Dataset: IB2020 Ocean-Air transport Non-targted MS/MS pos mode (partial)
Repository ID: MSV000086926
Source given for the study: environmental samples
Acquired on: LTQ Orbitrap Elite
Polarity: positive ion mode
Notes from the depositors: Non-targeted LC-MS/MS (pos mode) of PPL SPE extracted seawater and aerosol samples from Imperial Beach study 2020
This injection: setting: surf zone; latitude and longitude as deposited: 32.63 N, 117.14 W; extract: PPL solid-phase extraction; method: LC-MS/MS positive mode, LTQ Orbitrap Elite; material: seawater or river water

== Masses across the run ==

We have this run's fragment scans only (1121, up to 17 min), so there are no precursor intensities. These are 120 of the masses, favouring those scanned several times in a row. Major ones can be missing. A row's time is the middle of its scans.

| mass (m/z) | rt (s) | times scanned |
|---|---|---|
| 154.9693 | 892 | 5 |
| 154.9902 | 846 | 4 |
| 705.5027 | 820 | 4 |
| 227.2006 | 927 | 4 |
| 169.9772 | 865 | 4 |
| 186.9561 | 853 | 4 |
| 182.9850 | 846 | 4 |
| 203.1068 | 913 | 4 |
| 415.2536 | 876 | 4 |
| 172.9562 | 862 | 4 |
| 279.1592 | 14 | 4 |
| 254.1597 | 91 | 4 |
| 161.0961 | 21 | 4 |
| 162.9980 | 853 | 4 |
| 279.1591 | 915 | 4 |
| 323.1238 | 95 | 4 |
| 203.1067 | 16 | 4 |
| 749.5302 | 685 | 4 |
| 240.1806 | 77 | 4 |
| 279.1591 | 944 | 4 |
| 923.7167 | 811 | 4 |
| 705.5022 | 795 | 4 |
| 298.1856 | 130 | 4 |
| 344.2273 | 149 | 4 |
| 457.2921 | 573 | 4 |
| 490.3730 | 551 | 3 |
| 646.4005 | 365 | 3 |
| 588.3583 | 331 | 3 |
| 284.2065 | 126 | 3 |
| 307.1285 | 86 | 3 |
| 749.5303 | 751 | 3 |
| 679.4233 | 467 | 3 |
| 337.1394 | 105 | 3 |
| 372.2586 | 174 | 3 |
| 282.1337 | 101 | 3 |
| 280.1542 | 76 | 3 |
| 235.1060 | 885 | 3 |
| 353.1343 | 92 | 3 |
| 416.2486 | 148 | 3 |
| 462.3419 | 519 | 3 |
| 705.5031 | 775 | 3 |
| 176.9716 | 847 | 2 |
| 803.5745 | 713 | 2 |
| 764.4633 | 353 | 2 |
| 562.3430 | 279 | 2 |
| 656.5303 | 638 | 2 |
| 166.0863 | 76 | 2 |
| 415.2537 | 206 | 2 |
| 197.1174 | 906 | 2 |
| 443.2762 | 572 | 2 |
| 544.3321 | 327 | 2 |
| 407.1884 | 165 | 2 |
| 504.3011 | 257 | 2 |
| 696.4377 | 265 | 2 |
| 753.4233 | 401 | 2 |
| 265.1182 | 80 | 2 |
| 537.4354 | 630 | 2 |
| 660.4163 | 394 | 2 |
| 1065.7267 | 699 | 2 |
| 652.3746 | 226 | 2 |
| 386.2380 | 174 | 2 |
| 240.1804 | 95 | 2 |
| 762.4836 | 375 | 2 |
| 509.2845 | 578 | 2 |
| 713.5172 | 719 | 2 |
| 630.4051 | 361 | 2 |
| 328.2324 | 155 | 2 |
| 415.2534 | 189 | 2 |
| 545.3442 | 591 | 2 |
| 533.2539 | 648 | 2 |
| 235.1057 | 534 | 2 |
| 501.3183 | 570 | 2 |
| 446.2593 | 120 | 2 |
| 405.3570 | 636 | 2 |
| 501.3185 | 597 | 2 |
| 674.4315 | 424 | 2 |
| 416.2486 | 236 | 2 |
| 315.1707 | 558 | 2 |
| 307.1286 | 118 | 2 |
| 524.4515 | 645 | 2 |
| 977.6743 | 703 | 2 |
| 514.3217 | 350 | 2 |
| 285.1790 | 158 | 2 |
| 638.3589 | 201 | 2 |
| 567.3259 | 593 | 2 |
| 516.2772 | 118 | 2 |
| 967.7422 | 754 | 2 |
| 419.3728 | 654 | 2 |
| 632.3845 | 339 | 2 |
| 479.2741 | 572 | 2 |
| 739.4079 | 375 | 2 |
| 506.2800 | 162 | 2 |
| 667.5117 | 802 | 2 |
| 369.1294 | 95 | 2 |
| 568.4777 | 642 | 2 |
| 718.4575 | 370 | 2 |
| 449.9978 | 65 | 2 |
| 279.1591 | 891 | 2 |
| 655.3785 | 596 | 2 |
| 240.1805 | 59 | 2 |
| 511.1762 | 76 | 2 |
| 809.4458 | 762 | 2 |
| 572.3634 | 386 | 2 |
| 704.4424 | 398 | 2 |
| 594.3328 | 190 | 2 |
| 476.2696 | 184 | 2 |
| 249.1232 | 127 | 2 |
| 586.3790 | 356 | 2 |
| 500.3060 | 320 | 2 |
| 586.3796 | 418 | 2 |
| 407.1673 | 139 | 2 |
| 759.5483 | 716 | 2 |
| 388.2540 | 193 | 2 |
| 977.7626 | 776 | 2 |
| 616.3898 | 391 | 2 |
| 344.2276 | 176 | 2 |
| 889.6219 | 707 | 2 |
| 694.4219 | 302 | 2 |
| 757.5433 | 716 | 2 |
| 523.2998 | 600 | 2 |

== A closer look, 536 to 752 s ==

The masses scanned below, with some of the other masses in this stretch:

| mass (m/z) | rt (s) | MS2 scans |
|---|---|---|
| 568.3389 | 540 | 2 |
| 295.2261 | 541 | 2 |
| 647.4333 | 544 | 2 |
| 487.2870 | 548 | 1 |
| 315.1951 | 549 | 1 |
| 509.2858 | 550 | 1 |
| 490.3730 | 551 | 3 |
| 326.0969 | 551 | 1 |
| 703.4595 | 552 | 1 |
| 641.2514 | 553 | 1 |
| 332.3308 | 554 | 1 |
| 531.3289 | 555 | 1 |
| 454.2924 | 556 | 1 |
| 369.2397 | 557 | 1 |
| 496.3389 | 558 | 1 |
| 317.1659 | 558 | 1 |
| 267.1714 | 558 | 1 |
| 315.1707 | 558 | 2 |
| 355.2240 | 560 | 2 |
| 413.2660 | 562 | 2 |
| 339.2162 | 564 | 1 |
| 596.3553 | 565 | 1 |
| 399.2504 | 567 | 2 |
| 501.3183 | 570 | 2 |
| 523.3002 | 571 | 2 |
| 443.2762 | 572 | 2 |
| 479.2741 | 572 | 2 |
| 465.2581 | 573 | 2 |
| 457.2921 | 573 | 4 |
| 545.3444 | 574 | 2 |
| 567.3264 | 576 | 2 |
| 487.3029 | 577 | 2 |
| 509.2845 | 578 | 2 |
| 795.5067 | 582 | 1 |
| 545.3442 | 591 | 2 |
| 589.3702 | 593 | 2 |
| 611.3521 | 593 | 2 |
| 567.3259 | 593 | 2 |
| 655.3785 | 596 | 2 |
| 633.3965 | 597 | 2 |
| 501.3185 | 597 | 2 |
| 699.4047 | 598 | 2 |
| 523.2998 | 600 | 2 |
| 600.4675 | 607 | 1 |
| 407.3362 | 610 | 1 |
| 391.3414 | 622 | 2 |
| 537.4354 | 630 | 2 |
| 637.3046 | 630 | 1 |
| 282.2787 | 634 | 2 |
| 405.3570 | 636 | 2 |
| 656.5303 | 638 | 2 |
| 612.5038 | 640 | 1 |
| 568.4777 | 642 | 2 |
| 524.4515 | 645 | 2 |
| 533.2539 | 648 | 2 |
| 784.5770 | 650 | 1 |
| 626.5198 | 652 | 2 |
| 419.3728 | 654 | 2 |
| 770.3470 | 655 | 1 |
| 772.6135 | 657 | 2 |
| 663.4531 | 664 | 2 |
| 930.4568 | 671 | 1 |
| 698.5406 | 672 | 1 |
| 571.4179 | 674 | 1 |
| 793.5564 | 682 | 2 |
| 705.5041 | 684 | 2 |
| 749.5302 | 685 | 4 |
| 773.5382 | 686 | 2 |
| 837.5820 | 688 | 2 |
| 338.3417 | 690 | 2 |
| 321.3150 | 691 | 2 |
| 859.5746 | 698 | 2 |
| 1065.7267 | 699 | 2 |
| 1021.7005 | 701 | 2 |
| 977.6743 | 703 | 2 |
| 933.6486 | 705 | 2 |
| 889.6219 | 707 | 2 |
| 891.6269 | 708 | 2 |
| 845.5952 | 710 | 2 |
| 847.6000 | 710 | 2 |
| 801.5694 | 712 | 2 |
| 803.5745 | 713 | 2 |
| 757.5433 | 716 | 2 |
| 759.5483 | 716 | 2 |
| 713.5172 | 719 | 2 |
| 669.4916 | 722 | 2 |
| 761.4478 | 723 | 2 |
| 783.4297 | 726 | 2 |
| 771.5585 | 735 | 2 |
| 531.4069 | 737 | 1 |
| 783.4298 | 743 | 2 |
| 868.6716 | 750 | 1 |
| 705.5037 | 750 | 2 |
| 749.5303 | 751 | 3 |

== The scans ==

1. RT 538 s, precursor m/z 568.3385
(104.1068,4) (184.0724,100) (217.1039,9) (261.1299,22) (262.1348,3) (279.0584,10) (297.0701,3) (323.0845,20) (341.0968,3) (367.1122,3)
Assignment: [M+H]+ of LPC 22:6, C30H50NO7P (rule-based lipid annotation).
Peaks: 184.0724 C5H15NO4P+

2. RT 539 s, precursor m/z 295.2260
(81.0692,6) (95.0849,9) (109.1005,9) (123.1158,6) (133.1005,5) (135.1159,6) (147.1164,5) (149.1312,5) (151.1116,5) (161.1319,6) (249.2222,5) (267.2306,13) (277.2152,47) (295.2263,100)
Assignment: Likely formula C18H30O3 ([M+H]+, ion C18H31O3+). (p = 0.83).
Peaks: 81.0692 C6H9+; 95.0849 C7H11+; 109.1005 C8H13+; 123.1158 C9H15+; 135.1159 C10H15+; 147.1164 C11H15+; 149.1312 C11H17+; 151.1116 C10H15O+; 161.1319 C12H17+; 267.2306 C17H31O2+; 277.2152 C18H29O2+; 295.2263 C18H31O3+ (precursor)
Chance of each structure for C18H30O3 [M+H]+: 0.08 13-(3-oxocyclopenten-1-yl)tridecanoic acid, O=C(O)CCCCCCCCCCCCC1=CC(=O)CC1; 0.04 CCCCCC1=C(CCCCCCCC(=O)O)CCC1=O (in silico); 0.04 8-((1R,5S)-2-oxo-5-pentylcyclopent-3-en-1-yl)octanoic acid, CCCCCC1C=CC(=O)C1CCCCCCCC(=O)O; 0.84 not listed

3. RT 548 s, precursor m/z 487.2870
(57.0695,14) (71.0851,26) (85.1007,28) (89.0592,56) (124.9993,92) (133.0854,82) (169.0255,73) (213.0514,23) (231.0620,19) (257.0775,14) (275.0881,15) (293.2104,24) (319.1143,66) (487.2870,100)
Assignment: Small ions: 89.0592 C4H9O2+, 85.1007 C6H13+, 71.0851 C5H11+, 57.0695 C4H9+. Often a marker: 89.0592 (polyethylene glycol unit); isomers are possible. Ranked ion formulas (unconfirmed): C23H44NaO9+ 0.19.

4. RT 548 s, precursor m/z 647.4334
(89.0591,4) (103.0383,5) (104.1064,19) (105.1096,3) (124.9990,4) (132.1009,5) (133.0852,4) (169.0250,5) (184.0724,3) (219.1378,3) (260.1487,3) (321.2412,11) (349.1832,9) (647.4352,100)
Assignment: Small ions: 132.1009 C6H14NO2+, 104.1064 C5H14NO+, 103.0383 C4H7O3+, 89.0591 C4H9O2+. Often a marker: 104.1064 (choline), 89.0591 (polyethylene glycol unit); isomers are possible.

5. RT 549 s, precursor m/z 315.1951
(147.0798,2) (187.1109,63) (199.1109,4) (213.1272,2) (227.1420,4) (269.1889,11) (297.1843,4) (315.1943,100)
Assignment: Level 2: 1,4a-dimethyl-9-oxo-7-propan-2-yl-3,4,10,10a-tetrahydro-2H-phenanthrene-1-carboxylic acid | C20H26O3 | [M+H]+ | O=C1CC2C(C)(C(=O)O)CCCC2(C)c2ccc(C(C)C)cc21.
Peaks: 147.0798 C10H11O+; 187.1109 C13H15O+; 199.1109 C14H15O+; 213.1272 C15H17O+; 227.1420 C16H19O+; 269.1889 C19H25O+; 315.1943 C20H27O3+ (precursor)

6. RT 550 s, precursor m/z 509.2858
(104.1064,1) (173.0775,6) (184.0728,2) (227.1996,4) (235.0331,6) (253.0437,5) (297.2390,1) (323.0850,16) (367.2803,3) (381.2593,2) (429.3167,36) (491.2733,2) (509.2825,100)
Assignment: [M+Na]+ of C22H47O9P; a weak lead is CCCCCCCCCCCCOCCOCCOCCOCCOCCOP(=O)(O)O or something close to it. (p = 0.59).
Peaks: 173.0775 C6H14NaO4+; 227.1996 C14H27O2+; 235.0331 C6H13NaO6P+; 253.0437 C6H15NaO7P+; 323.0850 C10H21NaO8P+; 367.2803 C20H40NaO4+; 429.3167 C22H46NaO6+; 491.2733 C22H45NaO8P+; 509.2825 C22H47NaO9P+ (precursor)

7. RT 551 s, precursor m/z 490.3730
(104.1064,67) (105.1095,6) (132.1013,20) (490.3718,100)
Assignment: Likely LDGCC 16:0, CCCCCCCCCCCCCCCC(=O)OCC(O)COC(OCC[N+](C)(C)C)C(=O)[O-] or a close isomer (C26H51NO7, [M+H]+). (p = 0.84).
Peaks: 104.1064 C5H14NO+; 132.1013 C6H14NO2+; 490.3718 C26H52NO7+ (precursor)

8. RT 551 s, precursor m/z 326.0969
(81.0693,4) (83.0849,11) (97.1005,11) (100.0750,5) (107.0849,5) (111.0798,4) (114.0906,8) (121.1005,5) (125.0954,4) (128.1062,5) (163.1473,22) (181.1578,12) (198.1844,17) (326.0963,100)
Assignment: Small ions: 128.1062 C7H14NO+, 125.0954 C8H13O+, 121.1005 C9H13+, 114.0906 C6H12NO+, 111.0798 C7H11O+, 107.0849 C8H11+, 100.0750 C5H10NO+, 97.1005 C7H13+, 83.0849 C6H11+, 81.0693 C6H9+.

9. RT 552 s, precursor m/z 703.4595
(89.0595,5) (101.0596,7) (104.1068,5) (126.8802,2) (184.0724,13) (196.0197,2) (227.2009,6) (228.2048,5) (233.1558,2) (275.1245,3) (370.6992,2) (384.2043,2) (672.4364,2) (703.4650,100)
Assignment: Small ions: 104.1068 C5H14NO+, 101.0596 C5H9O2+, 89.0595 C4H9O2+. Often a marker: 104.1068 (choline), 89.0595 (polyethylene glycol unit); isomers are possible.

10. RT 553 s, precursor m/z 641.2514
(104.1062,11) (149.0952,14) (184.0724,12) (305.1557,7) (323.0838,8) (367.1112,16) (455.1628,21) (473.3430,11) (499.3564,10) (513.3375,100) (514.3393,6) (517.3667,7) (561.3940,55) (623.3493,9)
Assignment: Small ions: 149.0952 C10H13O+, 104.1062 C5H14NO+.

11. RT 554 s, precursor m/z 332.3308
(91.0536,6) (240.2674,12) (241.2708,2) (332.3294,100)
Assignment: [M]+ of C23H42N: Benzyl-dimethyl-tetradecylammonium, CCCCCCCCCCCCCC[N+](C)(C)Cc1ccccc1, or an isomer much like it. (p = 0.97).
Peaks: 91.0536 C7H7+; 240.2674 C16H34N+; 332.3294 C23H42N+ (precursor)

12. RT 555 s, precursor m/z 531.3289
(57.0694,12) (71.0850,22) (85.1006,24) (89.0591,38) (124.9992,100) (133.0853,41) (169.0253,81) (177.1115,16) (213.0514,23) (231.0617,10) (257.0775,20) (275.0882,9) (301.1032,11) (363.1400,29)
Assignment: Likely formula C24H51O10P ([M+H]+, ion C24H52O10P+). (p = 0.97).
Peaks: 57.0694 C4H9+; 71.0850 C5H11+; 85.1006 C6H13+; 89.0591 C4H9O2+; 124.9992 C2H6O4P+; 169.0253 C4H10O5P+; 177.1115 C8H17O4+; 213.0514 C6H14O6P+; 231.0617 C6H16O7P+; 257.0775 C8H18O7P+; 275.0882 C8H20O8P+; 301.1032 C10H22O8P+; 363.1400 C12H28O10P+
Chance of each structure for C24H51O10P [M+H]+: 0.21 CCCCCCCCCCCCOCCOCCOCCOCCOCCOCCOP(=O)(O)O (in silico); 0.79 not listed

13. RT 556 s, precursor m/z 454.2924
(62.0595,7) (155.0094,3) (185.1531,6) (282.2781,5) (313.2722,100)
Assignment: Fragments are those of a lysophosphatidylethanolamine. Mass fits LPE 16:0, C21H44NO7P, as [M+H]+.
Peaks: 62.0595 C2H8NO+; 185.1531 C11H21O2+; 282.2781 C18H36NO+; 313.2722 C19H37O3+

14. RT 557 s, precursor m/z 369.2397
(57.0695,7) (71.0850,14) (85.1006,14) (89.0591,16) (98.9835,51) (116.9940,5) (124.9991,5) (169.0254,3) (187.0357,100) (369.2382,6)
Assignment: Likely formula C17H37O6P ([M+H]+, ion C17H38O6P+). (p = 0.93).
Peaks: 57.0695 C4H9+; 71.0850 C5H11+; 85.1006 C6H13+; 89.0591 C4H9O2+; 98.9835 H4O4P+; 124.9991 C2H6O4P+; 187.0357 C4H12O6P+; 369.2382 C17H38O6P+ (precursor)
Chance of each structure for C17H37O6P [M+H]+: 0.23 2-(2-tridecoxyethoxy)ethyl dihydrogen phosphate, CCCCCCCCCCCCCOCCOCCOP(=O)(O)O; 0.13 2-[2-(11-methyldodecoxy)ethoxy]ethyl dihydrogen phosphate, CC(C)CCCCCCCCCCOCCOCCOP(=O)(O)O; 0.64 not listed

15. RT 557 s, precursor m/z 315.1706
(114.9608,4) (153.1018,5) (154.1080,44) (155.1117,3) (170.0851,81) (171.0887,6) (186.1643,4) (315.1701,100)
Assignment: Small ions: 154.1080 C6H12N5+, 153.1018 C8H13N2O+.

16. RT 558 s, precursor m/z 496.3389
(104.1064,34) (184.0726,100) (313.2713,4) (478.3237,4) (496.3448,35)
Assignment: LPC 16:0, C24H50NO7P, [M+H]+; lysophosphatidylcholine by its class-specific fragments.
Peaks: 104.1064 C5H14NO+; 184.0726 C5H15NO4P+

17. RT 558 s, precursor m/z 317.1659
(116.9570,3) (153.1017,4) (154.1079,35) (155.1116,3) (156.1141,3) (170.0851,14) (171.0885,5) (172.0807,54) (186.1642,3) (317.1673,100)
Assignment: Small ions: 154.1079 C6H12N5+, 153.1017 C8H13N2O+.

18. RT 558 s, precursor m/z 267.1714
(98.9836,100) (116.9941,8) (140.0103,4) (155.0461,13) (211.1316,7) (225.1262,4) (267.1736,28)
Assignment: Likely Tributyl phosphate, CCCCOP(=O)(OCCCC)OCCCC (C12H27O4P, [M+H]+). (p = 0.81).
Peaks: 98.9836 H4O4P+; 155.0461 C4H12O4P+; 267.1736 C12H28O4P+ (precursor)
Chance of each structure for C12H27O4P [M+H]+: 0.81 Tributyl phosphate, CCCCOP(=O)(OCCCC)OCCCC; 0.19 not listed

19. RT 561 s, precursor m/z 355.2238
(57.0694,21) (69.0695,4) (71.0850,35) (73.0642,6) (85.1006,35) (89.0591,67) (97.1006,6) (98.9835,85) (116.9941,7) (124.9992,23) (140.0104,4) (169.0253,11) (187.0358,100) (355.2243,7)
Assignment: Likely formula C16H35O6P ([M+H]+, ion C16H36O6P+). (p = 0.99).
Peaks: 57.0694 C4H9+; 69.0695 C5H9+; 71.0850 C5H11+; 73.0642 C4H9O+; 85.1006 C6H13+; 89.0591 C4H9O2+; 97.1006 C7H13+; 98.9835 H4O4P+; 124.9992 C2H6O4P+; 169.0253 C4H10O5P+; 187.0358 C4H12O6P+; 355.2243 C16H36O6P+ (precursor)
Chance of each structure for C16H35O6P [M+H]+: 0.46 2-(2-dodecoxyethoxy)ethyl dihydrogen phosphate, CCCCCCCCCCCCOCCOCCOP(=O)(O)O; 0.54 not listed

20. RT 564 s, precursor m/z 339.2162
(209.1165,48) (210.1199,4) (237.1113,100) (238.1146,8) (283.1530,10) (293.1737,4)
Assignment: The ion is C19H31O5+. (p = 0.98).
Peaks: 209.1165 C12H17O3+; 237.1113 C13H17O4+; 283.1530 C15H23O5+; 293.1737 C17H25O4+

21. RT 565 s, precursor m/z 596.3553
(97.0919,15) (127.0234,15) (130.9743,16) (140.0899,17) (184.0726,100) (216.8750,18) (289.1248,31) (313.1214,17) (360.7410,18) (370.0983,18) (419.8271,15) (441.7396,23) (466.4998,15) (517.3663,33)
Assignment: A weak lead: PC 20:1;O2, C28H54NO10P, [M+H]+.

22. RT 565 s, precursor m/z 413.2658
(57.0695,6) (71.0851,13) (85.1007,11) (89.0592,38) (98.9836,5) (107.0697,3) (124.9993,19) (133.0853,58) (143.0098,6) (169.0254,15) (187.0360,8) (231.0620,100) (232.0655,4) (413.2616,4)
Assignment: [M+H]+ of C19H41O7P; a weak lead is 2-[2-(2-tridecoxyethoxy)ethoxy]ethyl dihydrogen phosphate, CCCCCCCCCCCCCOCCOCCOCCOP(=O)(O)O or something close to it. (p = 0.51).
Peaks: 57.0695 C4H9+; 71.0851 C5H11+; 85.1007 C6H13+; 89.0592 C4H9O2+; 98.9836 H4O4P+; 124.9993 C2H6O4P+; 143.0098 C2H8O5P+; 169.0254 C4H10O5P+; 187.0360 C4H12O6P+; 231.0620 C6H16O7P+; 413.2616 C19H42O7P+ (precursor)
Chance of each structure for C19H41O7P [M+H]+: 0.37 2-[2-(2-tridecoxyethoxy)ethoxy]ethyl dihydrogen phosphate, CCCCCCCCCCCCCOCCOCCOCCOP(=O)(O)O; 0.23 CC(C)CCCCCCCCCCOCCOCCOCCOP(=O)(O)O; 0.03 CCCCCCCCCCCCCOP(=O)(O)OCCOCCOCCO; 0.37 not listed

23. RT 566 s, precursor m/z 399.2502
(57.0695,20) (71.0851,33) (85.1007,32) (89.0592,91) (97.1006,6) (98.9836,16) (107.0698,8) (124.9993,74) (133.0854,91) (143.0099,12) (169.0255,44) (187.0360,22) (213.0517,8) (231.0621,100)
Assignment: [M+H]+ of C18H39O7P; a weak lead is 2-[2-(2-dodecoxyethoxy)ethoxy]ethyl dihydrogen phosphate, CCCCCCCCCCCCOCCOCCOCCOP(=O)(O)O or something close to it. (p = 0.51).
Peaks: 57.0695 C4H9+; 71.0851 C5H11+; 85.1007 C6H13+; 89.0592 C4H9O2+; 97.1006 C7H13+; 98.9836 H4O4P+; 107.0698 C4H11O3+; 124.9993 C2H6O4P+; 143.0099 C2H8O5P+; 169.0255 C4H10O5P+; 187.0360 C4H12O6P+; 213.0517 C6H14O6P+; 231.0621 C6H16O7P+
Chance of each structure for C18H39O7P [M+H]+: 0.39 2-[2-(2-dodecoxyethoxy)ethoxy]ethyl dihydrogen phosphate, CCCCCCCCCCCCOCCOCCOCCOP(=O)(O)O; 0.61 not listed

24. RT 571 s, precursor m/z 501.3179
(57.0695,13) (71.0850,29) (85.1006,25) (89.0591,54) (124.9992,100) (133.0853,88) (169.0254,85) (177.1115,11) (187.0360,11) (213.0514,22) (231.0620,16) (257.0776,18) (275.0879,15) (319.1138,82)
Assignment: [M+H]+ of C23H49O9P; a weak lead is CCCCCCCCCCCCCOCCOCCOCCOCCOCCOP(=O)(O)O or something close to it. (p = 0.51).
Peaks: 57.0695 C4H9+; 71.0850 C5H11+; 85.1006 C6H13+; 89.0591 C4H9O2+; 124.9992 C2H6O4P+; 169.0254 C4H10O5P+; 177.1115 C8H17O4+; 187.0360 C4H12O6P+; 213.0514 C6H14O6P+; 231.0620 C6H16O7P+; 257.0776 C8H18O7P+; 275.0879 C8H20O8P+; 319.1138 C10H24O9P+
Chance of each structure for C23H49O9P [M+H]+: 0.21 CCCCCCCCCCCCCOCCOCCOCCOCCOCCOP(=O)(O)O; 0.79 not listed

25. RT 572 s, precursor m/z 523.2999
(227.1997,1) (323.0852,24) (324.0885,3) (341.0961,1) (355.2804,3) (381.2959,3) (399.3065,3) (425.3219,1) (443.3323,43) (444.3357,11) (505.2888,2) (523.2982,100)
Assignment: Elutes with scan 24, and together they fit one molecule, C23H49O9P, as [M+H]+ there and [M+Na]+ here. That would make the ion C23H49NaO9P+.
Peaks: 323.0852 C10H21NaO8P+; 355.2804 C19H40NaO4+; 381.2959 C21H42NaO4+; 399.3065 C21H44NaO5+; 443.3323 C23H48NaO6+; 505.2888 C23H47NaO8P+; 523.2982 C23H49NaO9P+ (precursor)
Chance of each structure for C23H49O9P [M+Na]+: 0.32 CCCCCCCCCCCCCOCCOCCOCCOCCOCCOP(=O)(O)O; 0.05 CC(C)CCCCCCCCCCOCCOCCOCCOCCOCCOP(=O)(O)O (in silico); 0.63 not listed

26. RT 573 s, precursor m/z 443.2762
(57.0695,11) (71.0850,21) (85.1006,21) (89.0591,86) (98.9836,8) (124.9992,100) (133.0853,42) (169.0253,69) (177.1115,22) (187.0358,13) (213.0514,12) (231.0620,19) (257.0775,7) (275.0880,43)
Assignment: [M+H]+ of C20H43O8P; a weak lead is CCCCCCCCCCCCOCCOCCOCCOCCOP(=O)(O)O or something close to it. (p = 0.65).
Peaks: 57.0695 C4H9+; 71.0850 C5H11+; 85.1006 C6H13+; 89.0591 C4H9O2+; 98.9836 H4O4P+; 124.9992 C2H6O4P+; 169.0253 C4H10O5P+; 177.1115 C8H17O4+; 187.0358 C4H12O6P+; 213.0514 C6H14O6P+; 231.0620 C6H16O7P+; 257.0775 C8H18O7P+; 275.0880 C8H20O8P+

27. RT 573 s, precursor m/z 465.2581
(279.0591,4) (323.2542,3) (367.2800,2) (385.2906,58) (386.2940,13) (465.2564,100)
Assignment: Comes out with scan 26, and together they fit one molecule, C20H43O8P, as [M+H]+ there and [M+Na]+ here. Likely CCCCCCCCCCCCOCCOCCOCCOCCOP(=O)(O)O or a close isomer (C20H43O8P, [M+Na]+). (p = 0.72).
Peaks: 279.0591 C8H17NaO7P+; 323.2542 C18H36NaO3+; 385.2906 C20H42NaO5+; 465.2564 C20H43NaO8P+ (precursor)

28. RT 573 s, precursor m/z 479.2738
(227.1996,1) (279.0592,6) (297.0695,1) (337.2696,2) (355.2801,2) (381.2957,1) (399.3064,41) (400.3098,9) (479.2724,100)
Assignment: Likely formula C21H45O8P ([M+Na]+, ion C21H45NaO8P+). (p = 0.94). Likely class: Organic phosphoric acids and derivatives.
Peaks: 279.0592 C8H17NaO7P+; 399.3064 C21H44NaO5+; 479.2724 C21H45NaO8P+ (precursor)
Chance of each structure for C21H45O8P [M+Na]+: 0.45 CCCCCCCCCCCCCOCCOCCOCCOCCOP(=O)(O)O; 0.06 CC(C)CCCCCCCCCCOCCOCCOCCOCCOP(=O)(O)O (in silico); 0.49 not listed

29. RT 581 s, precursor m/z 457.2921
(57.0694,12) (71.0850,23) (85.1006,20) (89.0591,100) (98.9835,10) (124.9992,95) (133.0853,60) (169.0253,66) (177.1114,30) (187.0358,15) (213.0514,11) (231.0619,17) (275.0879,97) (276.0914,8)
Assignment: Comes out with scan 28, and the two masses fit one molecule, C21H45O8P, as [M+Na]+ there and [M+H]+ here. [M+H]+ of C21H45O8P; a weak lead is CCCCCCCCCCCCCOCCOCCOCCOCCOP(=O)(O)O or something close to it. (p = 0.51).
Peaks: 57.0694 C4H9+; 71.0850 C5H11+; 85.1006 C6H13+; 89.0591 C4H9O2+; 98.9835 H4O4P+; 124.9992 C2H6O4P+; 169.0253 C4H10O5P+; 177.1114 C8H17O4+; 187.0358 C4H12O6P+; 213.0514 C6H14O6P+; 231.0619 C6H16O7P+; 275.0879 C8H20O8P+
Chance of each structure for C21H45O8P [M+H]+: 0.32 CCCCCCCCCCCCCOCCOCCOCCOCCOP(=O)(O)O; 0.03 CC(C)CCCCCCCCCCOCCOCCOCCOCCOP(=O)(O)O (in silico); 0.65 not listed

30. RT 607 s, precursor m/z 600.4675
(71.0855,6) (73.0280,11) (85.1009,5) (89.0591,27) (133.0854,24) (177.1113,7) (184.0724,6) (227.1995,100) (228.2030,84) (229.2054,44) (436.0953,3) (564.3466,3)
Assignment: [M+NH4]+ of C30H62O10: Polidocanol, CCCCCCCCCCCCOCCOCCOCCOCCOCCOCCOCCOCCOCCO, or an isomer much like it. (p = 1.00).
Peaks: 71.0855 C5H11+; 73.0280 C3H5O2+; 85.1009 C6H13+; 89.0591 C4H9O2+; 177.1113 C8H17O4+; 227.1995 C14H27O2+
Chance of each structure for C30H62O10 [M+NH4]+: 0.47 Polidocanol, CCCCCCCCCCCCOCCOCCOCCOCCOCCOCCOCCOCCOCCO; 0.03 CCCCCCCOCCOCCOCCOCCOCCOCCOCCOCCOCCOCCCCC; 0.50 not listed

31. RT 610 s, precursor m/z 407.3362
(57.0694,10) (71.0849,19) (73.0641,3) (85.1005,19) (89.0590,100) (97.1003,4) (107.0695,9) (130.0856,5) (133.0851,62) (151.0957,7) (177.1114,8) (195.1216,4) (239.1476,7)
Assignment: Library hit: Laureth-5; C22H46O6; [M+H]+; CCCCCCCCCCCCOCCOCCOCCOCCOCCO. Branching and double-bond position are not determined by this spectrum.
Peaks: 57.0694 C4H9+; 71.0849 C5H11+; 73.0641 C4H9O+; 85.1005 C6H13+; 97.1003 C7H13+; 151.0957 C6H15O4+; 195.1216 C8H19O5+; 239.1476 C10H23O6+

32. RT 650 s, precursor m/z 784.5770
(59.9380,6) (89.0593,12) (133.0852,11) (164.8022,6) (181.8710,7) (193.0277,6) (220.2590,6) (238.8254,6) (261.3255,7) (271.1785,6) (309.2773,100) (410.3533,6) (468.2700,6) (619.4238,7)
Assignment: Tentative composition C40H82NO13+. This ion alone may not settle the call. (p = 0.56).
Peaks: 89.0593 C4H9O2+; 309.2773 C20H37O2+

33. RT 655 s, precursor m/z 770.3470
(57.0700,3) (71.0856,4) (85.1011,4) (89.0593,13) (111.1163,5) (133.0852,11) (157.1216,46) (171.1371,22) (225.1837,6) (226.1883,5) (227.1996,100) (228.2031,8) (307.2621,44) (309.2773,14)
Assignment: Small ions: 171.1371 C10H19O2+, 157.1216 C9H17O2+, 111.1163 C8H15+, 89.0593 C4H9O2+.

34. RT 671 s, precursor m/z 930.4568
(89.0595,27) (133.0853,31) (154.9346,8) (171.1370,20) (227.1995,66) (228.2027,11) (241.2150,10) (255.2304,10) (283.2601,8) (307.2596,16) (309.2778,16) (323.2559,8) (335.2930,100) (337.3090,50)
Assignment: Small ions: 171.1370 C10H19O2+, 89.0595 C4H9O2+. Often a marker: 89.0595 (polyethylene glycol unit); isomers are possible.

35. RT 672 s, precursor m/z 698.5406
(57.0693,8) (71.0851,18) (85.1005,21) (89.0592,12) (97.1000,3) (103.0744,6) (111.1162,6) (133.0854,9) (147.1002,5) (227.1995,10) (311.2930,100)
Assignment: Likely formula C36H72O11 ([M+NH4]+, ion C36H76NO11+). (p = 0.96).
Peaks: 57.0693 C4H9+; 71.0851 C5H11+; 85.1005 C6H13+; 89.0592 C4H9O2+; 103.0744 C5H11O2+; 111.1162 C8H15+; 147.1002 C7H15O3+; 227.1995 C14H27O2+; 311.2930 C20H39O2+
Chance of each structure for C36H72O11 [M+NH4]+: 0.40 CCCCCCCCCCCCCCCCCC(=O)OCCOCCOCCOCCOCCOCCOCCOCCOCCO; 0.60 not listed

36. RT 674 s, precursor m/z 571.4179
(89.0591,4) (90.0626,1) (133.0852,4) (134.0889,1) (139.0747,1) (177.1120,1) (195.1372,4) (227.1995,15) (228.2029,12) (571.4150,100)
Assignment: Tentative composition C32H59O8+. This ion alone may not settle the call. (p = 0.65).
Peaks: 139.0747 C8H11O2+; 195.1372 C12H19O2+; 227.1995 C14H27O2+; 571.4150 C32H59O8+ (precursor)

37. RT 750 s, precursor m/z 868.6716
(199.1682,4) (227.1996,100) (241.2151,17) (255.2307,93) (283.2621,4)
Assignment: Likely formula C46H90O13 ([M+NH4]+, ion C46H94NO13+). (p = 0.92).
Peaks: 199.1682 C12H23O2+; 227.1996 C14H27O2+; 241.2151 C15H29O2+; 255.2307 C16H31O2+; 283.2621 C18H35O2+
Chance of each structure for C46H90O13 [M+NH4]+: 0.22 CCCCCCCCCCCCCC(=O)OCCOCCOCCOCCOCCOCCOCCOCCOCCOCCOC(=O)CCCCCCCCCCC (in silico); 0.78 not listed

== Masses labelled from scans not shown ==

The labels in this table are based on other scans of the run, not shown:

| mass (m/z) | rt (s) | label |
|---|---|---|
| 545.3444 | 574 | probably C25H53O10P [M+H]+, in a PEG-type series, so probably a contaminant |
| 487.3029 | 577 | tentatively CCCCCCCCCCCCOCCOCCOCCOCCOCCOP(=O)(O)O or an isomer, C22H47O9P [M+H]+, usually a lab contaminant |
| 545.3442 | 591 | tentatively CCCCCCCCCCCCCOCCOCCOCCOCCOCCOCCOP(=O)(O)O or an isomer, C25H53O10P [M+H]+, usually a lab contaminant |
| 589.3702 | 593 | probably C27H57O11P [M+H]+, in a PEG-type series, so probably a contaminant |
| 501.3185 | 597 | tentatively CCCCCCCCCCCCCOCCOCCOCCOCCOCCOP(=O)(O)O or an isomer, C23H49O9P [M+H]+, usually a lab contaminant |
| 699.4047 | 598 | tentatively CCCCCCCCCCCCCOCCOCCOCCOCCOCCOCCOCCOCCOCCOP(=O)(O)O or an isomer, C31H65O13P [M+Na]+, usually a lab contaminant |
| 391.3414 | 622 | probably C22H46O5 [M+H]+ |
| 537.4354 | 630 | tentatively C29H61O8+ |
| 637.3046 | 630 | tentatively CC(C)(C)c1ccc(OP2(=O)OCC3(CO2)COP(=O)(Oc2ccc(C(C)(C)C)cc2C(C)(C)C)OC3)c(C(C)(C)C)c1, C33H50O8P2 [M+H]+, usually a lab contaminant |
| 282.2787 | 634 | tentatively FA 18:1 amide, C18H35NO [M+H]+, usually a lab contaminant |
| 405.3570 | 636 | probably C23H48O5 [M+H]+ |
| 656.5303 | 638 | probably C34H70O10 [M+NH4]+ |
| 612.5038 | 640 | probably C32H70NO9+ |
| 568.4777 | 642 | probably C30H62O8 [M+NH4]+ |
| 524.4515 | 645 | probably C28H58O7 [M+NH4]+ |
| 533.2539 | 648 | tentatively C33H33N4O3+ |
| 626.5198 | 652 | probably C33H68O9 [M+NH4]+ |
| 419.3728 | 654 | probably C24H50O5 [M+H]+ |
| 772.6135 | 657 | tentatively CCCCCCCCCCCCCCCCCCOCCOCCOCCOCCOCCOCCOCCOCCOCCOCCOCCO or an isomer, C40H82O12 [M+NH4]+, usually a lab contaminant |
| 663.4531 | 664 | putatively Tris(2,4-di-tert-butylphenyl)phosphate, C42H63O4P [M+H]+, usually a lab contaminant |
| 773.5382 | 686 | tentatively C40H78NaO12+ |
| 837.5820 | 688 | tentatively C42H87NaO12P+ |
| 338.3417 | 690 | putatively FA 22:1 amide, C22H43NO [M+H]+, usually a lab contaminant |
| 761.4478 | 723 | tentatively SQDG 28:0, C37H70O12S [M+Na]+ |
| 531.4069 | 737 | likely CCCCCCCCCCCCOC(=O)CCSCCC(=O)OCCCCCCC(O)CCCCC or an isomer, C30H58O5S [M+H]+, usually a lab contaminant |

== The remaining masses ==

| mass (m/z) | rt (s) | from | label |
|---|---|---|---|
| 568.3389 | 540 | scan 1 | LPC 22:6, C30H50NO7P [M+H]+ |
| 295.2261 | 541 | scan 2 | probably C18H30O3 [M+H]+ |
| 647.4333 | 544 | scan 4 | unknown |
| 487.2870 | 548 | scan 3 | unknown |
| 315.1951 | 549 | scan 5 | putatively 1,4a-dimethyl-9-oxo-7-propan-2-yl-3,4,10,10a-tetrahydro-2H-phenanthrene-1-carboxylic acid, C20H26O3 [M+H]+ |
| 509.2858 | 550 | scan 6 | tentatively CCCCCCCCCCCCOCCOCCOCCOCCOCCOP(=O)(O)O or an isomer, C22H47O9P [M+Na]+, usually a lab contaminant |
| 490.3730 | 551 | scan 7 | likely LDGCC 16:0 or an isomer, C26H51NO7 [M+H]+ |
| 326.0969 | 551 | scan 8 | unknown |
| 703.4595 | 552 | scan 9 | unknown |
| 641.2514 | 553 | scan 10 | unknown |
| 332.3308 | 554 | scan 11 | Benzyl-dimethyl-tetradecylammonium or an isomer, C23H42N [M]+, usually a lab contaminant |
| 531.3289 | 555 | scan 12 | probably C24H51O10P [M+H]+, in a PEG-type series, so probably a contaminant |
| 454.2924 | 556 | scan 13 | LPE 16:0, C21H44NO7P [M+H]+ |
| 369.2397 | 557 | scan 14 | probably C17H37O6P [M+H]+, in a PEG-type series, so probably a contaminant |
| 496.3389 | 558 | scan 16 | LPC 16:0, C24H50NO7P [M+H]+ |
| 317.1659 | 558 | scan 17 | unknown |
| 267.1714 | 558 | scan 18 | likely Tributyl phosphate, C12H27O4P [M+H]+, usually a lab contaminant |
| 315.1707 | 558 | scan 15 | unknown |
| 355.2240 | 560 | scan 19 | probably C16H35O6P [M+H]+, in a PEG-type series, so probably a contaminant |
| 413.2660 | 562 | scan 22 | tentatively 2-[2-(2-tridecoxyethoxy)ethoxy]ethyl dihydrogen phosphate or an isomer, C19H41O7P [M+H]+, usually a lab contaminant |
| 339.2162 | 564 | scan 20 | C19H31O5+ |
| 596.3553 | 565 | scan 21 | tentatively PC 20:1;O2, C28H54NO10P [M+H]+ |
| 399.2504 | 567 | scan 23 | tentatively 2-[2-(2-dodecoxyethoxy)ethoxy]ethyl dihydrogen phosphate or an isomer, C18H39O7P [M+H]+, usually a lab contaminant |
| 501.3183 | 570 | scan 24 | tentatively CCCCCCCCCCCCCOCCOCCOCCOCCOCCOP(=O)(O)O or an isomer, C23H49O9P [M+H]+, usually a lab contaminant |
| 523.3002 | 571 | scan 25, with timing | probably [M+Na]+ of the molecule that gives 501.3183 (tentatively CCCCCCCCCCCCCOCCOCCOCCOCCOCCOP(=O)(O)O or an isomer), usually a lab contaminant |
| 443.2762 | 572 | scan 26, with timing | probably [M+H]+ of the molecule that gives 465.2581 (likely CCCCCCCCCCCCOCCOCCOCCOCCOP(=O)(O)O or an isomer), usually a lab contaminant |
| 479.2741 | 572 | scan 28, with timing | probably [M+Na]+ of the molecule that gives 457.2921 (tentatively CCCCCCCCCCCCCOCCOCCOCCOCCOP(=O)(O)O or an isomer), usually a lab contaminant |
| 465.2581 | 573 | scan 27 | likely CCCCCCCCCCCCOCCOCCOCCOCCOP(=O)(O)O or an isomer, C20H43O8P [M+Na]+, usually a lab contaminant |
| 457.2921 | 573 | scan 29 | tentatively CCCCCCCCCCCCCOCCOCCOCCOCCOP(=O)(O)O or an isomer, C21H45O8P [M+H]+, usually a lab contaminant |
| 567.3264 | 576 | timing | probably [M+Na]+ of the molecule that gives 545.3444 (C25H53O10P), in a PEG-type series, so probably a contaminant |
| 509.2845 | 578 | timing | probably [M+Na]+ of the molecule that gives 487.3029 (tentatively CCCCCCCCCCCCOCCOCCOCCOCCOCCOP(=O)(O)O or an isomer), usually a lab contaminant |
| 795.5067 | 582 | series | probably a PEG-type polymer or detergent, one of a series 44.026 Da apart in neutral mass |
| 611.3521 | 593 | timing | probably [M+Na]+ of the molecule that gives 589.3702 (C27H57O11P), in a PEG-type series, so probably a contaminant |
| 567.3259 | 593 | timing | probably [M+Na]+ of the molecule that gives 545.3442 (tentatively CCCCCCCCCCCCCOCCOCCOCCOCCOCCOCCOP(=O)(O)O or an isomer), usually a lab contaminant |
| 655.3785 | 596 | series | probably a PEG-type polymer or detergent, one of a series 44.026 Da apart in neutral mass |
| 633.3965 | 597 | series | probably a PEG-type polymer or detergent, one of a series 44.026 Da apart in neutral mass |
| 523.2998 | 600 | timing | probably [M+Na]+ of the molecule that gives 501.3185 (tentatively CCCCCCCCCCCCCOCCOCCOCCOCCOCCOP(=O)(O)O or an isomer), usually a lab contaminant |
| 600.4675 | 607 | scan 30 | Polidocanol or an isomer, C30H62O10 [M+NH4]+, usually a lab contaminant |
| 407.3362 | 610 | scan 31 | putatively Laureth-5 or an isomer, C22H46O6 [M+H]+, usually a lab contaminant |
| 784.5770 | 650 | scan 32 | tentatively C40H82NO13+ |
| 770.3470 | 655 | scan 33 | unknown |
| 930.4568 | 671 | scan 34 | unknown |
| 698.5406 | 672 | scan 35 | probably C36H72O11 [M+NH4]+ |
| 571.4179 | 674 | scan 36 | tentatively C32H59O8+ |
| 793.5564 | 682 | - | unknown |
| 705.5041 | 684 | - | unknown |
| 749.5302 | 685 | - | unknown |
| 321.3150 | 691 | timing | probably [M+H-NH3]+ of the molecule that gives 338.3417 (putatively FA 22:1 amide), usually a lab contaminant |
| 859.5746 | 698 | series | probably a PEG-type polymer or detergent, one of a series 44.026 Da apart in neutral mass |
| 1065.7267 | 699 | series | probably a PEG-type polymer or detergent, one of a series 44.026 Da apart in neutral mass |
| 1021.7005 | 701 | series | probably a PEG-type polymer or detergent, one of a series 44.026 Da apart in neutral mass |
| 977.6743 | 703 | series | probably a PEG-type polymer or detergent, one of a series 44.026 Da apart in neutral mass |
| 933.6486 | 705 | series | probably a PEG-type polymer or detergent, one of a series 44.026 Da apart in neutral mass |
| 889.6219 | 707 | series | probably a PEG-type polymer or detergent, one of a series 44.026 Da apart in neutral mass |
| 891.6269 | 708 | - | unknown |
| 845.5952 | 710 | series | probably a PEG-type polymer or detergent, one of a series 44.026 Da apart in neutral mass |
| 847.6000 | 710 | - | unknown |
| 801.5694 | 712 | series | probably a PEG-type polymer or detergent, one of a series 44.026 Da apart in neutral mass |
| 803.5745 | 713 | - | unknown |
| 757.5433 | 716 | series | probably a PEG-type polymer or detergent, one of a series 44.026 Da apart in neutral mass |
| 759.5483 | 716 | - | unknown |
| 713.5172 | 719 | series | probably a PEG-type polymer or detergent, one of a series 44.026 Da apart in neutral mass |
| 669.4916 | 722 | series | probably a PEG-type polymer or detergent, one of a series 44.026 Da apart in neutral mass |
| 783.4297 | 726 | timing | probably [M+2Na-H]+ of the molecule that gives 761.4478 (tentatively SQDG 28:0) |
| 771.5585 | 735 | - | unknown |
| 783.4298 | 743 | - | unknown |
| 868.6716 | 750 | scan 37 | probably C46H90O13 [M+NH4]+ |
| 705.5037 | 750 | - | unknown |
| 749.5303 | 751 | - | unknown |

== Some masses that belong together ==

- At 570 s, 2 masses probably come from one molecule, tentatively CCCCCCCCCCCCCOCCOCCOCCOCCOCCOP(=O)(O)O or an isomer (C23H49O9P), usually a lab contaminant: 501.3183 [M+H]+ and 523.3002 [M+Na]+.
- At 573 s, 2 masses probably come from one molecule, likely CCCCCCCCCCCCOCCOCCOCCOCCOP(=O)(O)O or an isomer (C20H43O8P), usually a lab contaminant: 465.2581 [M+Na]+ and 443.2762 [M+H]+.
- At 573 s, 2 masses probably come from one molecule, tentatively CCCCCCCCCCCCCOCCOCCOCCOCCOP(=O)(O)O or an isomer (C21H45O8P), usually a lab contaminant: 457.2921 [M+H]+ and 479.2741 [M+Na]+.
- At 574 s, 2 masses probably come from one molecule, C25H53O10P, in a PEG-type series, so probably a contaminant: 545.3444 [M+H]+ and 567.3264 [M+Na]+.
- At 577 s, 2 masses probably come from one molecule, tentatively CCCCCCCCCCCCOCCOCCOCCOCCOCCOP(=O)(O)O or an isomer (C22H47O9P), usually a lab contaminant: 487.3029 [M+H]+ and 509.2845 [M+Na]+.
- At 591 s, 2 masses probably come from one molecule, tentatively CCCCCCCCCCCCCOCCOCCOCCOCCOCCOCCOP(=O)(O)O or an isomer (C25H53O10P), usually a lab contaminant: 545.3442 [M+H]+ and 567.3259 [M+Na]+.
- At 593 s, 2 masses probably come from one molecule, C27H57O11P, in a PEG-type series, so probably a contaminant: 589.3702 [M+H]+ and 611.3521 [M+Na]+.
- At 597 s, 2 masses probably come from one molecule, tentatively CCCCCCCCCCCCCOCCOCCOCCOCCOCCOP(=O)(O)O or an isomer (C23H49O9P), usually a lab contaminant: 501.3185 [M+H]+ and 523.2998 [M+Na]+.
- At 690 s, 2 masses probably come from one molecule, putatively FA 22:1 amide (C22H43NO), usually a lab contaminant: 338.3417 [M+H]+ and 321.3150 [M+H-NH3]+.
- At 723 s, 2 masses probably come from one molecule, tentatively SQDG 28:0 (C37H70O12S): 761.4478 [M+Na]+ and 783.4297 [M+2Na-H]+.